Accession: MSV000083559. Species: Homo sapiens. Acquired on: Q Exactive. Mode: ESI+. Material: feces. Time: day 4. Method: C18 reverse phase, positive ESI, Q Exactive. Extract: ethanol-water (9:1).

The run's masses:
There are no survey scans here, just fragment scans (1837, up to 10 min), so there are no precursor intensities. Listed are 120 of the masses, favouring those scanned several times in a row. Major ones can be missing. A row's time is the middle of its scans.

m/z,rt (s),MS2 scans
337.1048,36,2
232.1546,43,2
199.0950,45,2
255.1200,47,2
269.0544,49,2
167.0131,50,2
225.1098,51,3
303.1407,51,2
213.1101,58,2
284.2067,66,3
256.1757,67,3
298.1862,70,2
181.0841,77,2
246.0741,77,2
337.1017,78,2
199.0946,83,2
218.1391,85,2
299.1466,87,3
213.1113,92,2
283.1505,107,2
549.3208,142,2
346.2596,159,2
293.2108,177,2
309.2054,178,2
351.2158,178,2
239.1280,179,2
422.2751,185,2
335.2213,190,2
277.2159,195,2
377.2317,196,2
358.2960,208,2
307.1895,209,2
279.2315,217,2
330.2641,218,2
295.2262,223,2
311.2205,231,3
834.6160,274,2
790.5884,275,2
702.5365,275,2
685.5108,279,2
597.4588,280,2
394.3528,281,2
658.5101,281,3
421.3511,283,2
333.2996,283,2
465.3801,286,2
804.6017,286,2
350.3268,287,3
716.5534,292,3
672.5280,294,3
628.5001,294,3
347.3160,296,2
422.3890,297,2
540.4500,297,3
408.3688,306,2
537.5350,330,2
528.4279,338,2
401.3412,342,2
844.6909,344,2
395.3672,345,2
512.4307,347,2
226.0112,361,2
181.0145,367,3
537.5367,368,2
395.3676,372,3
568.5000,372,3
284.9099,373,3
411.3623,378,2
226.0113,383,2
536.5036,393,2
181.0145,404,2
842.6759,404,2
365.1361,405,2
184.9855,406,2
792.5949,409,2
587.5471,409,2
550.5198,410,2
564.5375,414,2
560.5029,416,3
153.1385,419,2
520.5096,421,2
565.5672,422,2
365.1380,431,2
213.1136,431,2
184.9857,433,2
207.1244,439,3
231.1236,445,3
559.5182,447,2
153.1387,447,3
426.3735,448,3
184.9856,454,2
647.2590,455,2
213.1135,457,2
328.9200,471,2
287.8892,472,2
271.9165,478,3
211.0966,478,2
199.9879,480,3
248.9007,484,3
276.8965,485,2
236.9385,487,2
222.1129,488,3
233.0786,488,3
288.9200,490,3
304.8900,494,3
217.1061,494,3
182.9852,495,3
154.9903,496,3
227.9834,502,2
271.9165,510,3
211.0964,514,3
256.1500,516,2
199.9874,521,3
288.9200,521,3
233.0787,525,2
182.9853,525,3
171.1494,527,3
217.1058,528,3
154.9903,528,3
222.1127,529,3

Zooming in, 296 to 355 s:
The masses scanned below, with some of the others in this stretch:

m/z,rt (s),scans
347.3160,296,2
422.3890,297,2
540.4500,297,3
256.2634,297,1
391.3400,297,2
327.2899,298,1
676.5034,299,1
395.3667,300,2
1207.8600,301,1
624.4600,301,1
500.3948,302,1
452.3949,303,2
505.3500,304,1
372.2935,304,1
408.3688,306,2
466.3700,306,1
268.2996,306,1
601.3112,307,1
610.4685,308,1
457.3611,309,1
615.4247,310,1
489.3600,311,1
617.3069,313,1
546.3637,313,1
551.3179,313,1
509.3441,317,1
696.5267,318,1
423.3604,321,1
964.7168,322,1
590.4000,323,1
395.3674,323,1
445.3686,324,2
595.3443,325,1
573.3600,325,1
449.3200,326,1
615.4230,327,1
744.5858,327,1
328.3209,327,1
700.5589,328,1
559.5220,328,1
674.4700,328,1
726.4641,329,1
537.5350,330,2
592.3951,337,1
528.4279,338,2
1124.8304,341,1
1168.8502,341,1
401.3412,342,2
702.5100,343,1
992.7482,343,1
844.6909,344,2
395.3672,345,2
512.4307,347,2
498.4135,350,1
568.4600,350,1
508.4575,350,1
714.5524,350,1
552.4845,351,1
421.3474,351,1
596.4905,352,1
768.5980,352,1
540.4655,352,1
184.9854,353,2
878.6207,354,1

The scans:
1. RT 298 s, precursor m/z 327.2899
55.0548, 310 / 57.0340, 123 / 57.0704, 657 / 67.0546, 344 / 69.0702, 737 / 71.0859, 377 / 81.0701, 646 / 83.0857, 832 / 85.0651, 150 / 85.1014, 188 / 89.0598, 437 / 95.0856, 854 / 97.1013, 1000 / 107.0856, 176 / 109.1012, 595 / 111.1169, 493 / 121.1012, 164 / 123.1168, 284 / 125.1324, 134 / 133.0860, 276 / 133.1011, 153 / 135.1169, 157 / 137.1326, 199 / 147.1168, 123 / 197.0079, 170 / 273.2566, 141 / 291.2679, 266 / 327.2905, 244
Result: Level 3: related to FA 18:1, with +C2H4O (+44.0262 Da). (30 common, 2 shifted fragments) So [M+H]+ of C20H38O3. The link is tentative.
Peak formulas, by exact mass: 327.2905 = C20H39O3+ precursor | 291.2679 = C20H35O+ loss of 2 H2O | 137.1326 = C10H17+ loss of C10H22O3 | 135.1169 = C10H15+ | 133.1011 = C10H13+ | 123.1168 = C9H15+ | 121.1012 = C9H13+ | 111.1169 = C8H15+ | 109.1012 = C8H13+ | 107.0856 = C8H11+ | 97.1013 = C7H13+ | 95.0856 = C7H11+ | 85.1014 = C6H13+ | 85.0651 = C5H9O+ | 83.0857 = C6H11+ | 81.0701 = C6H9+ | 71.0859 = C5H11+ | 69.0702 = C5H9+ | 67.0546 = C5H7+ | 57.0704 = C4H9+ | 57.0340 = C3H5O+ | 55.0548 = C4H7+

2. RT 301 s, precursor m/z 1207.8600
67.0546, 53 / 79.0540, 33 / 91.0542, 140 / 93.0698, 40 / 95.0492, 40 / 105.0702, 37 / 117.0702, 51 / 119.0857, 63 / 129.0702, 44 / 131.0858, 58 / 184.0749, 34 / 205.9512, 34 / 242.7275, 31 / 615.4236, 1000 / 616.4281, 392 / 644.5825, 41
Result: Tentative composition C70H120NaO14+. Another ion of the same compound would help confirm this. Much of the strong signal is not assigned to this ion.

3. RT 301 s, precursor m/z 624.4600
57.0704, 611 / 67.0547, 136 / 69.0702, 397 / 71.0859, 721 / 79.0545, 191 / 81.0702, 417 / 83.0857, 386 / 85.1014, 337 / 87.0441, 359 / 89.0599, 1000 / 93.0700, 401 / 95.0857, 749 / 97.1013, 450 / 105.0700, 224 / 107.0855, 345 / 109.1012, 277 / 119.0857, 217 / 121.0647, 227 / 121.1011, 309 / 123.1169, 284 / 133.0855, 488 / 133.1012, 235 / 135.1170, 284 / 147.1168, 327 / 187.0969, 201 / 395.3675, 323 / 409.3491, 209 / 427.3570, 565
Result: Small ions: 147.1168 C11H15+, 135.1170 C10H15+, 133.1012 C10H13+, 123.1169 C9H15+, 121.1011 C9H13+, 119.0857 C9H11+, 109.1012 C8H13+, 107.0855 C8H11+, 105.0700 C8H9+, 97.1013 C7H13+, 95.0857 C7H11+, 93.0700 C7H9+, 89.0599 C4H9O2+, 87.0441 C4H7O2+, 85.1014 C6H13+, 83.0857 C6H11+, 81.0702 C6H9+, 79.0545 C6H7+, 71.0859 C5H11+, 69.0702 C5H9+, 67.0547 C5H7+, 57.0704 C4H9+. Possible markers: 89.0599 (polyethylene glycol unit). Candidate ion formulas, none certain: C32H67NO8P+, score 0.21. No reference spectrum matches.

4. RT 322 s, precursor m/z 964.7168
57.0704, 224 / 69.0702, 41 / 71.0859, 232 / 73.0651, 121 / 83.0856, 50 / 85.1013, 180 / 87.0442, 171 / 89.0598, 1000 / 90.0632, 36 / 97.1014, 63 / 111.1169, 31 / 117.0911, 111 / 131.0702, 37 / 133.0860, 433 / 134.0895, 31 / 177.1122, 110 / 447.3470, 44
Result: C48H102NO17+; most likely C48H98O17 as [M+NH4]+. No structure assigned. (p = 0.96).
Peak formulas, by exact mass: 447.3470 = C28H47O4+ | 177.1122 = C8H17O4+ | 133.0860 = C6H13O3+ | 117.0911 = C6H13O2+ | 97.1014 = C7H13+ | 89.0598 = C4H9O2+ | 87.0442 = C4H7O2+ | 85.1013 = C6H13+ | 83.0856 = C6H11+ | 73.0651 = C4H9O+ | 71.0859 = C5H11+ | 69.0702 = C5H9+ | 57.0704 = C4H9+

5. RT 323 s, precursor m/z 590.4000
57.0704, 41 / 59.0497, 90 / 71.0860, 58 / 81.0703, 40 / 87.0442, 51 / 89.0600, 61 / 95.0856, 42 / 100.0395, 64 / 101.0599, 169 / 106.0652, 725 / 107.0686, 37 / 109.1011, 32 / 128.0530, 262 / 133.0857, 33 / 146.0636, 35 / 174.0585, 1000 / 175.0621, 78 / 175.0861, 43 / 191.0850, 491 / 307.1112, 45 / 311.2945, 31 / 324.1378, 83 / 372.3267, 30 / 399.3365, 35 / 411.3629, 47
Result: C33H56N3O4S+; most likely C33H55N3O4S as [M+H]+. No structure assigned. (p = 0.90). Likely class: Carboxylic acids and derivatives.
Structure candidates for C33H55N3O4S [M+H]+, most likely first: CCCCCCCCCCCCCCCCCC(=O)NC(C(=O)NCC1NC(C(=O)O)C(C)(C)S1)c1ccccc1 (in silico): 22% | something else: 78%
Peak formulas, by exact mass: 411.3629 = C29H47O+ loss of C4H9N3O3S | 175.0861 = C10H11N2O+ | 174.0585 = C7H12NO2S+ | 128.0530 = C6H10NS+ | 106.0652 = C7H8N+ | 101.0599 = C5H9O2+ | 100.0395 = C4H6NO2+ | 95.0856 = C7H11+ | 87.0442 = C4H7O2+ | 81.0703 = C6H9+ | 71.0860 = C5H11+ | 59.0497 = C3H7O+ | 57.0704 = C4H9+

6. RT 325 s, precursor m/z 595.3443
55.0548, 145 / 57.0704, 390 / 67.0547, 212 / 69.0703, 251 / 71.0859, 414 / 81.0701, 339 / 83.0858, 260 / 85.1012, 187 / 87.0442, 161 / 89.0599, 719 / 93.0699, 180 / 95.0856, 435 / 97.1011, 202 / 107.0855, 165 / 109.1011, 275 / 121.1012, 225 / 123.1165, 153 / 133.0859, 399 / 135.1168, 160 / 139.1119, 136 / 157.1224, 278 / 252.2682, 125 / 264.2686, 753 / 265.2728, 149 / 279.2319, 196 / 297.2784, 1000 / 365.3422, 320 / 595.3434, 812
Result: Small ions: 135.1168 C10H15+, 123.1165 C9H15+, 121.1012 C9H13+, 109.1011 C8H13+, 107.0855 C8H11+, 97.1011 C7H13+, 95.0856 C7H11+, 93.0699 C7H9+, 89.0599 C4H9O2+, 87.0442 C4H7O2+, 85.1012 C6H13+, 83.0858 C6H11+, 81.0701 C6H9+, 71.0859 C5H11+, 69.0703 C5H9+, 67.0547 C5H7+, 57.0704 C4H9+, 55.0548 C4H7+. Possible markers: 89.0599 (polyethylene glycol unit). Formula: undetermined. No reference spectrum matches.

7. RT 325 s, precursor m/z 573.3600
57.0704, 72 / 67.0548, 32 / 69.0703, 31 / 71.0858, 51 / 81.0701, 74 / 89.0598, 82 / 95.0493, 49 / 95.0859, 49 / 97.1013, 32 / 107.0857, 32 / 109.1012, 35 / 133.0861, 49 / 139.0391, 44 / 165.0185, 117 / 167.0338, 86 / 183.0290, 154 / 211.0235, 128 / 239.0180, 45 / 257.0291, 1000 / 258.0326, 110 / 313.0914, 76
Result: Small ions: 89.0598 C4H9O2+, 81.0701 C6H9+, 71.0858 C5H11+, 57.0704 C4H9+. Formula: undetermined. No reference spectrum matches.

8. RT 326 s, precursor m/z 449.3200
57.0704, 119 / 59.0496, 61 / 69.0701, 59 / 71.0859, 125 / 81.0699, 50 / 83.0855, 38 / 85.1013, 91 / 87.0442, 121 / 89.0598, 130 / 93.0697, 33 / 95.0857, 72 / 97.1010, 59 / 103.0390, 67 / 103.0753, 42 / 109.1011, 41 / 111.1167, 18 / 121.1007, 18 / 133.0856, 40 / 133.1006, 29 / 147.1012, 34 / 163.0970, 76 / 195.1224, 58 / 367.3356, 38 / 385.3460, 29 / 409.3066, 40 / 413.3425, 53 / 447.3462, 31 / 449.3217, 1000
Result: Losses from the precursor: HCl to 413.3425. Small ions: 133.1006 C10H13+, 121.1007 C9H13+, 111.1167 C8H15+, 109.1011 C8H13+, 103.0390 C4H7O3+, 97.1010 C7H13+, 95.0857 C7H11+, 93.0697 C7H9+, 89.0598 C4H9O2+, 87.0442 C4H7O2+, 85.1013 C6H13+, 83.0855 C6H11+, 81.0699 C6H9+, 71.0859 C5H11+, 69.0701 C5H9+, 59.0496 C3H7O+, 57.0704 C4H9+. Possible markers: 89.0598 (polyethylene glycol unit). Formula: undetermined. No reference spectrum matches.

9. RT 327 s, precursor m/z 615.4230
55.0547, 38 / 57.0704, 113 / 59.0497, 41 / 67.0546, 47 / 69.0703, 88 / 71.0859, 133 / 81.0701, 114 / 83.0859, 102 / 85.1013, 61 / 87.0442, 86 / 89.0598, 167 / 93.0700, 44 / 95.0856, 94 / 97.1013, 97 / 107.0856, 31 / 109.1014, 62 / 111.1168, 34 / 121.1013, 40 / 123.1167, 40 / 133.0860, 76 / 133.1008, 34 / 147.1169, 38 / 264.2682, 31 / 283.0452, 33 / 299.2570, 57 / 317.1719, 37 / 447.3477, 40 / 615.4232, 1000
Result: C35H60NaO7+; most likely C35H60O7 as [M+Na]+. No structure assigned. This scan alone may not settle the call. (p = 0.71).
Peak formulas, by exact mass: 615.4232 = C35H60NaO7+ precursor | 447.3477 = C28H47O4+ loss of C7H13NaO3 | 317.1719 = C17H26NaO4+ | 299.2570 = C18H35O3+ | 147.1169 = C11H15+ | 133.1008 = C10H13+ | 123.1167 = C9H15+ | 121.1013 = C9H13+ | 111.1168 = C8H15+ | 109.1014 = C8H13+ | 107.0856 = C8H11+ | 97.1013 = C7H13+ | 95.0856 = C7H11+ | 93.0700 = C7H9+ | 87.0442 = C4H7O2+ | 85.1013 = C6H13+ | 83.0859 = C6H11+ | 81.0701 = C6H9+ | 71.0859 = C5H11+ | 69.0703 = C5H9+ | 67.0546 = C5H7+ | 59.0497 = C3H7O+ | 57.0704 = C4H9+ | 55.0547 = C4H7+

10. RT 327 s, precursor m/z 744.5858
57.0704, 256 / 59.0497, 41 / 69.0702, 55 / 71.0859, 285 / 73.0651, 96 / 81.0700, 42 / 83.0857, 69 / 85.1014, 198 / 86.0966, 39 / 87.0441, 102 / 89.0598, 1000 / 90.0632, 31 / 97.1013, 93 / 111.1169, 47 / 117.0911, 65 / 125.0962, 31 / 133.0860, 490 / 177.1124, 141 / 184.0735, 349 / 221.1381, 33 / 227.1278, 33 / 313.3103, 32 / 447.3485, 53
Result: Small ions: 97.1013 C7H13+, 89.0598 C4H9O2+, 87.0441 C4H7O2+, 85.1014 C6H13+, 83.0857 C6H11+, 73.0651 C4H9O+, 71.0859 C5H11+, 69.0702 C5H9+, 57.0704 C4H9+. Possible markers: 89.0598 (polyethylene glycol unit). Formula: undetermined. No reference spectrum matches.

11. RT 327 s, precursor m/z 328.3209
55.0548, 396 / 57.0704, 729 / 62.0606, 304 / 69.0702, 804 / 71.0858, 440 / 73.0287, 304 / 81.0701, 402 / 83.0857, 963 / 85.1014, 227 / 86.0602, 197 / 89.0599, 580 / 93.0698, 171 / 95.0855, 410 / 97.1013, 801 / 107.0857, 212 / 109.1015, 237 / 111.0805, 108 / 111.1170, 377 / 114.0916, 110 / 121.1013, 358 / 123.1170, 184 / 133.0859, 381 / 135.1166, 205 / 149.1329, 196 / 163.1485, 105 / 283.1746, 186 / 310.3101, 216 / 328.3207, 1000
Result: C20H42NO2+; most likely C20H41NO2 as [M+H]+. No structure assigned. (p = 0.86).
Peak formulas, by exact mass: 328.3207 = C20H42NO2+ precursor | 310.3101 = C20H40NO+ loss of H2O | 163.1485 = C12H19+ | 149.1329 = C11H17+ | 135.1166 = C10H15+ | 123.1170 = C9H15+ | 121.1013 = C9H13+ | 114.0916 = C6H12NO+ | 111.1170 = C8H15+ | 111.0805 = C7H11O+ | 109.1015 = C8H13+ | 107.0857 = C8H11+ | 97.1013 = C7H13+ | 95.0855 = C7H11+ | 93.0698 = C7H9+ | 86.0602 = C4H8NO+ | 85.1014 = C6H13+ | 83.0857 = C6H11+ | 81.0701 = C6H9+ | 73.0287 = C3H5O2+ | 71.0858 = C5H11+ | 69.0702 = C5H9+ | 62.0606 = C2H8NO+ | 57.0704 = C4H9+ | 55.0548 = C4H7+

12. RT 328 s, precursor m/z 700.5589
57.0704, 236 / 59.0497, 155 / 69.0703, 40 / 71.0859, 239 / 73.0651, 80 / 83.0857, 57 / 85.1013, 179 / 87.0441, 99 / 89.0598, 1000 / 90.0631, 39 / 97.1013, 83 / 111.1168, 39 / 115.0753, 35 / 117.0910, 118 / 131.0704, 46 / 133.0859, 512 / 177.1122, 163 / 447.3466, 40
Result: C36H78NO11+; most likely C36H74O11 as [M+NH4]+. No structure assigned. (p = 0.94).
Structure candidates for C36H74O11 [M+NH4]+, most likely first: CCCCCCCCCCCCCCCCOCCOCCOCCOCCOCCOCCOCCOCCOCCOCCO: 50% | something else: 50%
Peak formulas, by exact mass: 177.1122 = C8H17O4+ | 133.0859 = C6H13O3+ | 131.0704 = C6H11O3+ | 117.0910 = C6H13O2+ | 97.1013 = C7H13+ | 89.0598 = C4H9O2+ | 87.0441 = C4H7O2+ | 85.1013 = C6H13+ | 83.0857 = C6H11+ | 73.0651 = C4H9O+ | 71.0859 = C5H11+ | 59.0497 = C3H7O+ | 57.0704 = C4H9+

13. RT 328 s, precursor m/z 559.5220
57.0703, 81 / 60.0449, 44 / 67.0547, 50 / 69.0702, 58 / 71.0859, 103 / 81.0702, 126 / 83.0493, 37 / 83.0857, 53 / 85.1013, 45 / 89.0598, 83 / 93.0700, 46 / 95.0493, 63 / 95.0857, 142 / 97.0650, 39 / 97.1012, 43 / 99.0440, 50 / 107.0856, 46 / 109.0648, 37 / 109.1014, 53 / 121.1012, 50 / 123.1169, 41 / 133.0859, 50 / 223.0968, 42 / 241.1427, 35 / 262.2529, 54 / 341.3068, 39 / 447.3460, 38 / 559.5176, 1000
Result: Small ions: 123.1169 C9H15+, 121.1012 C9H13+, 109.1014 C8H13+, 107.0856 C8H11+, 97.1012 C7H13+, 95.0857 C7H11+, 93.0700 C7H9+, 89.0598 C4H9O2+, 85.1013 C6H13+, 83.0857 C6H11+, 81.0702 C6H9+, 71.0859 C5H11+, 69.0702 C5H9+, 67.0547 C5H7+, 60.0449 C2H6NO+, 57.0703 C4H9+. Possible markers: 89.0598 (polyethylene glycol unit). Formula: undetermined. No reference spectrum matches.

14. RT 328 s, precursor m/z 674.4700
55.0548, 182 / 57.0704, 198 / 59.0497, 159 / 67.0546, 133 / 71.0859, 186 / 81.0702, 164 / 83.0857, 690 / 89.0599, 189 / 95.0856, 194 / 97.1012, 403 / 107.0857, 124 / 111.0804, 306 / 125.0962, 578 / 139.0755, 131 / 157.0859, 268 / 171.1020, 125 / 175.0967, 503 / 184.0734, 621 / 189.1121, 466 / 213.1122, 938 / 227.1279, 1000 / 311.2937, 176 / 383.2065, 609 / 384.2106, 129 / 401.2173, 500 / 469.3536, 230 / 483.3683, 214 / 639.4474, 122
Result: Small ions: 107.0857 C8H11+, 97.1012 C7H13+, 95.0856 C7H11+, 89.0599 C4H9O2+, 83.0857 C6H11+, 81.0702 C6H9+, 71.0859 C5H11+, 67.0546 C5H7+, 59.0497 C3H7O+, 57.0704 C4H9+, 55.0548 C4H7+. Possible markers: 89.0599 (polyethylene glycol unit). Formula: undetermined. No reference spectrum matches.

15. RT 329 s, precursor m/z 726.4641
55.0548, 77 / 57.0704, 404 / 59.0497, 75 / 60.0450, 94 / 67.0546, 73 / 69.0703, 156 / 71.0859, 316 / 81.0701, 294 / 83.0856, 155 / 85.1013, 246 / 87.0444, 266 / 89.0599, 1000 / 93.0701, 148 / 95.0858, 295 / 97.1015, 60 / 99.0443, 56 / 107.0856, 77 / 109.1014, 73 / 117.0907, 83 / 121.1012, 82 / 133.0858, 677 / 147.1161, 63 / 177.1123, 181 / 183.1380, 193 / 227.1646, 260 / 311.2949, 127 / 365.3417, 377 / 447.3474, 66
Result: Small ions: 147.1161 C11H15+, 121.1012 C9H13+, 109.1014 C8H13+, 107.0856 C8H11+, 99.0443 C5H7O2+, 97.1015 C7H13+, 95.0858 C7H11+, 93.0701 C7H9+, 89.0599 C4H9O2+, 87.0444 C4H7O2+, 85.1013 C6H13+, 83.0856 C6H11+, 81.0701 C6H9+, 71.0859 C5H11+, 69.0703 C5H9+, 67.0546 C5H7+, 60.0450 C2H6NO+, 59.0497 C3H7O+, 57.0704 C4H9+, 55.0548 C4H7+. Possible markers: 89.0599 (polyethylene glycol unit). Candidate ion formulas, none certain: C35H68NO14+, score 0.15. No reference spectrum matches.

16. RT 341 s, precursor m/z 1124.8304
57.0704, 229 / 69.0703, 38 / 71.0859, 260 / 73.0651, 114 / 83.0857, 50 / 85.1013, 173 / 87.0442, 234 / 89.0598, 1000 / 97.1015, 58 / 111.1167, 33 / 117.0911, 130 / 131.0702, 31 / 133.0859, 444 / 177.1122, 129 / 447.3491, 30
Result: Tentatively CCCCCCCCCCCCCCCCCCOCCOCCOCCOCCOCCOCCOCCOCCOCCOCCOCCOCCOCCOCCOCCOCCOCCOCCOCCO or a related isomer (C56H114O20, [M+NH4]+). (p = 0.50).
Structure candidates for C56H114O20 [M+NH4]+, most likely first: CCCCCCCCCCCCCCCCCCOCCOCCOCCOCCOCCOCCOCCOCCOCCOCCOCCOCCOCCOCCOCCOCCOCCOCCOCCO: 41% | something else: 59%
Peak formulas, by exact mass: 177.1122 = C8H17O4+ | 133.0859 = C6H13O3+ | 117.0911 = C6H13O2+ | 97.1015 = C7H13+ | 89.0598 = C4H9O2+ | 87.0442 = C4H7O2+ | 85.1013 = C6H13+ | 83.0857 = C6H11+ | 73.0651 = C4H9O+ | 71.0859 = C5H11+ | 57.0704 = C4H9+

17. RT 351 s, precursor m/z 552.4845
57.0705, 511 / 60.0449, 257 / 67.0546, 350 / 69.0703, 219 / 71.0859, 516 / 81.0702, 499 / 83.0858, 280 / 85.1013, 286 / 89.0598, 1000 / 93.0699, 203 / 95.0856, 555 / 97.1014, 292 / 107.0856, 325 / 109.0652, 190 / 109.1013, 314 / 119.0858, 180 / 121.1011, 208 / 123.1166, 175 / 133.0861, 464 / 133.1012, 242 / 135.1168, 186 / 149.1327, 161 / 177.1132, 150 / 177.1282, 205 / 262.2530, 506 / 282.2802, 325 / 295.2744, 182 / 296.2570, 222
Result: Tentative composition C30H66NO7+. (p = 0.72).
Peak formulas, by exact mass: 296.2570 = C18H34NO2+ | 282.2802 = C18H36NO+ | 262.2530 = C18H32N+ | 177.1282 = C12H17O+ | 149.1327 = C11H17+ | 135.1168 = C10H15+ | 133.1012 = C10H13+ | 123.1166 = C9H15+ | 121.1011 = C9H13+ | 119.0858 = C9H11+ | 109.1013 = C8H13+ | 109.0652 = C7H9O+ | 107.0856 = C8H11+ | 97.1014 = C7H13+ | 95.0856 = C7H11+ | 93.0699 = C7H9+ | 85.1013 = C6H13+ | 83.0858 = C6H11+ | 81.0702 = C6H9+ | 71.0859 = C5H11+ | 69.0703 = C5H9+ | 67.0546 = C5H7+ | 57.0705 = C4H9+

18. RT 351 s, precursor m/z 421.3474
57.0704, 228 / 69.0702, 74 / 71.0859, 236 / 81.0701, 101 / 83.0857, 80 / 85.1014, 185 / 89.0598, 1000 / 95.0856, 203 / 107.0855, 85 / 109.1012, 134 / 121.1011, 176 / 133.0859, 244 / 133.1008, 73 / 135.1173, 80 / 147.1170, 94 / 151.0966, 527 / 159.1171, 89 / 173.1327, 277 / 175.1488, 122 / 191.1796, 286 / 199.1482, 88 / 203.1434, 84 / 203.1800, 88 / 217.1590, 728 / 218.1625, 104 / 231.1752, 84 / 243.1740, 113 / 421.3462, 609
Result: Composition C30H45O+; not identified further. This scan alone may not settle the call. (p = 0.95).
Peak formulas, by exact mass: 421.3462 = C30H45O+ precursor | 243.1740 = C17H23O+ loss of C13H22 | 231.1752 = C16H23O+ loss of C14H22 | 217.1590 = C15H21O+ | 203.1800 = C15H23+ | 203.1434 = C14H19O+ | 199.1482 = C15H19+ | 191.1796 = C14H23+ | 175.1488 = C13H19+ | 173.1327 = C13H17+ | 159.1171 = C12H15+ | 147.1170 = C11H15+ | 135.1173 = C10H15+ | 133.1008 = C10H13+ | 121.1011 = C9H13+ | 109.1012 = C8H13+ | 107.0855 = C8H11+ | 95.0856 = C7H11+ | 85.1014 = C6H13+ | 83.0857 = C6H11+ | 81.0701 = C6H9+ | 71.0859 = C5H11+ | 69.0702 = C5H9+ | 57.0704 = C4H9+

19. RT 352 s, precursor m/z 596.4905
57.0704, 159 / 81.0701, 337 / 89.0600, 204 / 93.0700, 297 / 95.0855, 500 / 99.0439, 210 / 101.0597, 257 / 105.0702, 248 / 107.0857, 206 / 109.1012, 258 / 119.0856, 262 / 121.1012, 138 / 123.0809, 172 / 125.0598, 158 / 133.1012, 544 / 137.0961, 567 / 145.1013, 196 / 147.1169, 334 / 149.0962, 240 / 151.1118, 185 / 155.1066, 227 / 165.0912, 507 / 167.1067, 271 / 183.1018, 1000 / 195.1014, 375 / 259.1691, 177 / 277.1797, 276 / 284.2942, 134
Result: Tentative composition C35H66NO6+. (p = 0.70).
Peak formulas, by exact mass: 284.2942 = C18H38NO+ | 277.1797 = C17H25O3+ | 259.1691 = C17H23O2+ | 195.1014 = C11H15O3+ | 183.1018 = C10H15O3+ | 167.1067 = C10H15O2+ | 165.0912 = C10H13O2+ | 155.1066 = C9H15O2+ | 151.1118 = C10H15O+ | 149.0962 = C10H13O+ | 147.1169 = C11H15+ | 145.1013 = C11H13+ | 137.0961 = C9H13O+ | 133.1012 = C10H13+ | 125.0598 = C7H9O2+ | 123.0809 = C8H11O+ | 121.1012 = C9H13+ | 119.0856 = C9H11+ | 109.1012 = C8H13+ | 107.0857 = C8H11+ | 105.0702 = C8H9+ | 101.0597 = C5H9O2+ | 99.0439 = C5H7O2+ | 95.0855 = C7H11+ | 93.0700 = C7H9+ | 81.0701 = C6H9+ | 57.0704 = C4H9+

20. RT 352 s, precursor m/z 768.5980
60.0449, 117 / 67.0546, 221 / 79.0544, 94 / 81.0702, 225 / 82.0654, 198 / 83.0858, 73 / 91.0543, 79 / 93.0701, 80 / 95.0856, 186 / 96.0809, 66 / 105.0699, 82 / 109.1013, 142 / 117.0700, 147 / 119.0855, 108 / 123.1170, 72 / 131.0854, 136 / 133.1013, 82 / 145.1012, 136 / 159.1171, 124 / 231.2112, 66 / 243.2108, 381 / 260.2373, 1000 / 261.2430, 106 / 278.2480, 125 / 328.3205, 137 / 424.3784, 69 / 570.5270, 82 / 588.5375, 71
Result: Tentatively the lipid HexCer 38:3;O3 (C44H81NO9, [M+H]+). (p = 0.87).
Peak formulas, by exact mass: 588.5375 = C38H70NO3+ loss of C6H12O6 | 570.5270 = C38H68NO2+ loss of C6H14O7 | 424.3784 = C26H50NO3+ | 328.3205 = C20H42NO2+ | 278.2480 = C18H32NO+ | 260.2373 = C18H30N+ | 243.2108 = C18H27+ | 231.2112 = C17H27+ | 159.1171 = C12H15+ | 145.1012 = C11H13+ | 133.1013 = C10H13+ | 131.0854 = C10H11+ | 123.1170 = C9H15+ | 119.0855 = C9H11+ | 117.0700 = C9H9+ | 109.1013 = C8H13+ | 105.0699 = C8H9+ | 96.0809 = C6H10N+ | 95.0856 = C7H11+ | 93.0701 = C7H9+ | 91.0543 = C7H7+ | 83.0858 = C6H11+ | 82.0654 = C5H8N+ | 81.0702 = C6H9+ | 79.0544 = C6H7+ | 67.0546 = C5H7+ | 60.0449 = C2H6NO+

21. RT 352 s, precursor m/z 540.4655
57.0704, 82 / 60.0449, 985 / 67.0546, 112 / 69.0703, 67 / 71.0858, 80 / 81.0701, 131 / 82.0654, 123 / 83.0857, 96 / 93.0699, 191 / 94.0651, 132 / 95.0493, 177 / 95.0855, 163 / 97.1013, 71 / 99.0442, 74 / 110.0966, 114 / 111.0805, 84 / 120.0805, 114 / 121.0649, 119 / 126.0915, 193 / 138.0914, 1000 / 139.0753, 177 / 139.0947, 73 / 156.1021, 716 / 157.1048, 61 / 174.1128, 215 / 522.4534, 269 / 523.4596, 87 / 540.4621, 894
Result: Tentative composition C32H62NO5+. Another ion of the same compound would help confirm this. (p = 0.53).
Peak formulas, by exact mass: 540.4621 = C32H62NO5+ precursor | 522.4534 = C32H60NO4+ loss of H2O | 174.1128 = C8H16NO3+ | 156.1021 = C8H14NO2+ | 139.0753 = C8H11O2+ | 121.0649 = C8H9O+ | 111.0805 = C7H11O+ | 99.0442 = C5H7O2+ | 97.1013 = C7H13+ | 95.0855 = C7H11+ | 95.0493 = C6H7O+ | 93.0699 = C7H9+ | 83.0857 = C6H11+ | 81.0701 = C6H9+ | 71.0858 = C5H11+ | 69.0703 = C5H9+ | 67.0546 = C5H7+ | 57.0704 = C4H9+

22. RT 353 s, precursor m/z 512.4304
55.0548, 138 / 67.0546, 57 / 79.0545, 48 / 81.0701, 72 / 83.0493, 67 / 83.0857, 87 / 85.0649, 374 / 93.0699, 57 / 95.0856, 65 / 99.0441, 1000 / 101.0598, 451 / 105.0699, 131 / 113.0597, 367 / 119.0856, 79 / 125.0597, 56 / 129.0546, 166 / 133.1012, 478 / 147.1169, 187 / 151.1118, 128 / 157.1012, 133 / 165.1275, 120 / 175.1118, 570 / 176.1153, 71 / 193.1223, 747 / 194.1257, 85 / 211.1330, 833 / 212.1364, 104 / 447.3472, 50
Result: C30H58NO5+; most likely C30H54O5 as [M+NH4]+. No structure assigned. (p = 0.77).
Peak formulas, by exact mass: 211.1330 = C12H19O3+ | 193.1223 = C12H17O2+ | 175.1118 = C12H15O+ | 165.1275 = C11H17O+ | 157.1012 = C12H13+ | 151.1118 = C10H15O+ | 147.1169 = C11H15+ | 133.1012 = C10H13+ | 129.0546 = C6H9O3+ | 125.0597 = C7H9O2+ | 119.0856 = C9H11+ | 113.0597 = C6H9O2+ | 105.0699 = C8H9+ | 101.0598 = C5H9O2+ | 99.0441 = C5H7O2+ | 95.0856 = C7H11+ | 93.0699 = C7H9+ | 85.0649 = C5H9O+ | 83.0857 = C6H11+ | 83.0493 = C5H7O+ | 81.0701 = C6H9+ | 79.0545 = C6H7+ | 67.0546 = C5H7+ | 55.0548 = C4H7+

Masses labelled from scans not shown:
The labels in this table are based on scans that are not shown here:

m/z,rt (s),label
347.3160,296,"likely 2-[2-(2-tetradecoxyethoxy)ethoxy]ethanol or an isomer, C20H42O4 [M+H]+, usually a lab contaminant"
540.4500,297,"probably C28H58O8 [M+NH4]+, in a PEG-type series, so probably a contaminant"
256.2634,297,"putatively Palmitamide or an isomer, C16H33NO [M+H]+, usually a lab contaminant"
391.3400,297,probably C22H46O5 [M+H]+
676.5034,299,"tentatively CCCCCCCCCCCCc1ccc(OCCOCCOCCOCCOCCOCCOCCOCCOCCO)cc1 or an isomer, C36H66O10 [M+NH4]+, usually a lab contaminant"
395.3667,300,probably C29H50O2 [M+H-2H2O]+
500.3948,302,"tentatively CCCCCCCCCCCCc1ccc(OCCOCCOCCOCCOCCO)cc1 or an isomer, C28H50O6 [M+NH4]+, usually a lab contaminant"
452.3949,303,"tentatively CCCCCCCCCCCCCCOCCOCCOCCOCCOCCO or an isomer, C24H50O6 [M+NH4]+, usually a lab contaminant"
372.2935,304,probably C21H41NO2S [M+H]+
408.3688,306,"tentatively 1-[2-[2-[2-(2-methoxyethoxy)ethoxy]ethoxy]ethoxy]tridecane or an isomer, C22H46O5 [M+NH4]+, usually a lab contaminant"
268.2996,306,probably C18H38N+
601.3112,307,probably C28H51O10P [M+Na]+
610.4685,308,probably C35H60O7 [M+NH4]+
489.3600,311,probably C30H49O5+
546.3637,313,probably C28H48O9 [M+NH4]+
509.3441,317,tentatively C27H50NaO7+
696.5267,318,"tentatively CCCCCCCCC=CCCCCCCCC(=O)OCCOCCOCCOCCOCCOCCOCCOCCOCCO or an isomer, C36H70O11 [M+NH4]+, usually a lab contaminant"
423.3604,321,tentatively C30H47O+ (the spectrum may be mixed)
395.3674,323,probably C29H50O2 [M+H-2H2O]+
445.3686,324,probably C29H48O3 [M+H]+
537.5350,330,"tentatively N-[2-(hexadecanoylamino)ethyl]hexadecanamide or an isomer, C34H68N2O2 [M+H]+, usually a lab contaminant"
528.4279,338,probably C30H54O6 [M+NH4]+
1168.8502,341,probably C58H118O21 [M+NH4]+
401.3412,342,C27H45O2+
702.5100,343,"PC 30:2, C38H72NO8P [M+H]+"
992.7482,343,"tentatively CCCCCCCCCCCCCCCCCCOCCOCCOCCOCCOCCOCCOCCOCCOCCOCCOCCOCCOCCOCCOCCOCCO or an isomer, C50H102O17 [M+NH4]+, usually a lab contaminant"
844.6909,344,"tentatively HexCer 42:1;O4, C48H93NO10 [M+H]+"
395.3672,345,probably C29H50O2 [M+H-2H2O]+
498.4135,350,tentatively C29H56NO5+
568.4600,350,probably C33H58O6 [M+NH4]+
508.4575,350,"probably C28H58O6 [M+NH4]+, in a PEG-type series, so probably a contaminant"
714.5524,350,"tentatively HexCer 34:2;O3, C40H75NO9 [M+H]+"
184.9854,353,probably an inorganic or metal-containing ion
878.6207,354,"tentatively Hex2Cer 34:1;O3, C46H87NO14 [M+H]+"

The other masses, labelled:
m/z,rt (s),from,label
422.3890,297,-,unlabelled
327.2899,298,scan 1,probably C20H38O3 [M+H]+
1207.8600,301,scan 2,tentatively C70H120NaO14+ (the spectrum may be mixed)
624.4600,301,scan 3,unlabelled
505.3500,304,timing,"probably [M+Na]+ of the molecule that gives 500.3948 (tentatively CCCCCCCCCCCCc1ccc(OCCOCCOCCOCCOCCO)cc1 or an isomer), usually a lab contaminant"
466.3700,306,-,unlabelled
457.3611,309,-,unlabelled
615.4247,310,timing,probably [M+Na]+ of the molecule that gives 610.4685 (C35H60O7)
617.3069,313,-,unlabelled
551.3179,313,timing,probably [M+Na]+ of the molecule that gives 546.3637 (C28H48O9)
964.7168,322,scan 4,"probably C48H98O17 [M+NH4]+, in a PEG-type series, so probably a contaminant"
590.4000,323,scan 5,probably C33H55N3O4S [M+H]+
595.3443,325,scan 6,unlabelled
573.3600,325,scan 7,unlabelled
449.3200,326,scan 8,unlabelled
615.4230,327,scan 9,probably C35H60O7 [M+Na]+
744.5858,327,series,"probably a PEG-type polymer or detergent, one of a series 44.026 Da apart in neutral mass"
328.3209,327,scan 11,probably C20H41NO2 [M+H]+
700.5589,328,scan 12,"probably C36H74O11 [M+NH4]+, in a PEG-type series, so probably a contaminant"
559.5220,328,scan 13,unlabelled
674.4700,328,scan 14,unlabelled
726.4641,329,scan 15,unlabelled
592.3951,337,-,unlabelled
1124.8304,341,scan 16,"tentatively CCCCCCCCCCCCCCCCCCOCCOCCOCCOCCOCCOCCOCCOCCOCCOCCOCCOCCOCCOCCOCCOCCOCCOCCOCCO or an isomer, C56H114O20 [M+NH4]+, usually a lab contaminant"
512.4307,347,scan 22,probably C30H54O5 [M+NH4]+
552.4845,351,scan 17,"tentatively C30H66NO7+, in a PEG-type series, so probably a contaminant"
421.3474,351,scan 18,probably C30H45O+
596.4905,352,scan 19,tentatively C35H66NO6+
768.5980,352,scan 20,"tentatively HexCer 38:3;O3, C44H81NO9 [M+H]+"
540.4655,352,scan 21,tentatively C32H62NO5+

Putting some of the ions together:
- At 302 s, 2 masses probably come from one molecule, tentatively CCCCCCCCCCCCc1ccc(OCCOCCOCCOCCOCCO)cc1 or an isomer (C28H50O6), usually a lab contaminant: 500.3948 [M+NH4]+ and 505.3500 [M+Na]+.
- At 308 s, 2 masses probably come from one molecule, C35H60O7: 610.4685 [M+NH4]+ and 615.4247 [M+Na]+.
- At 313 s, 2 masses probably come from one molecule, C28H48O9: 546.3637 [M+NH4]+ and 551.3179 [M+Na]+.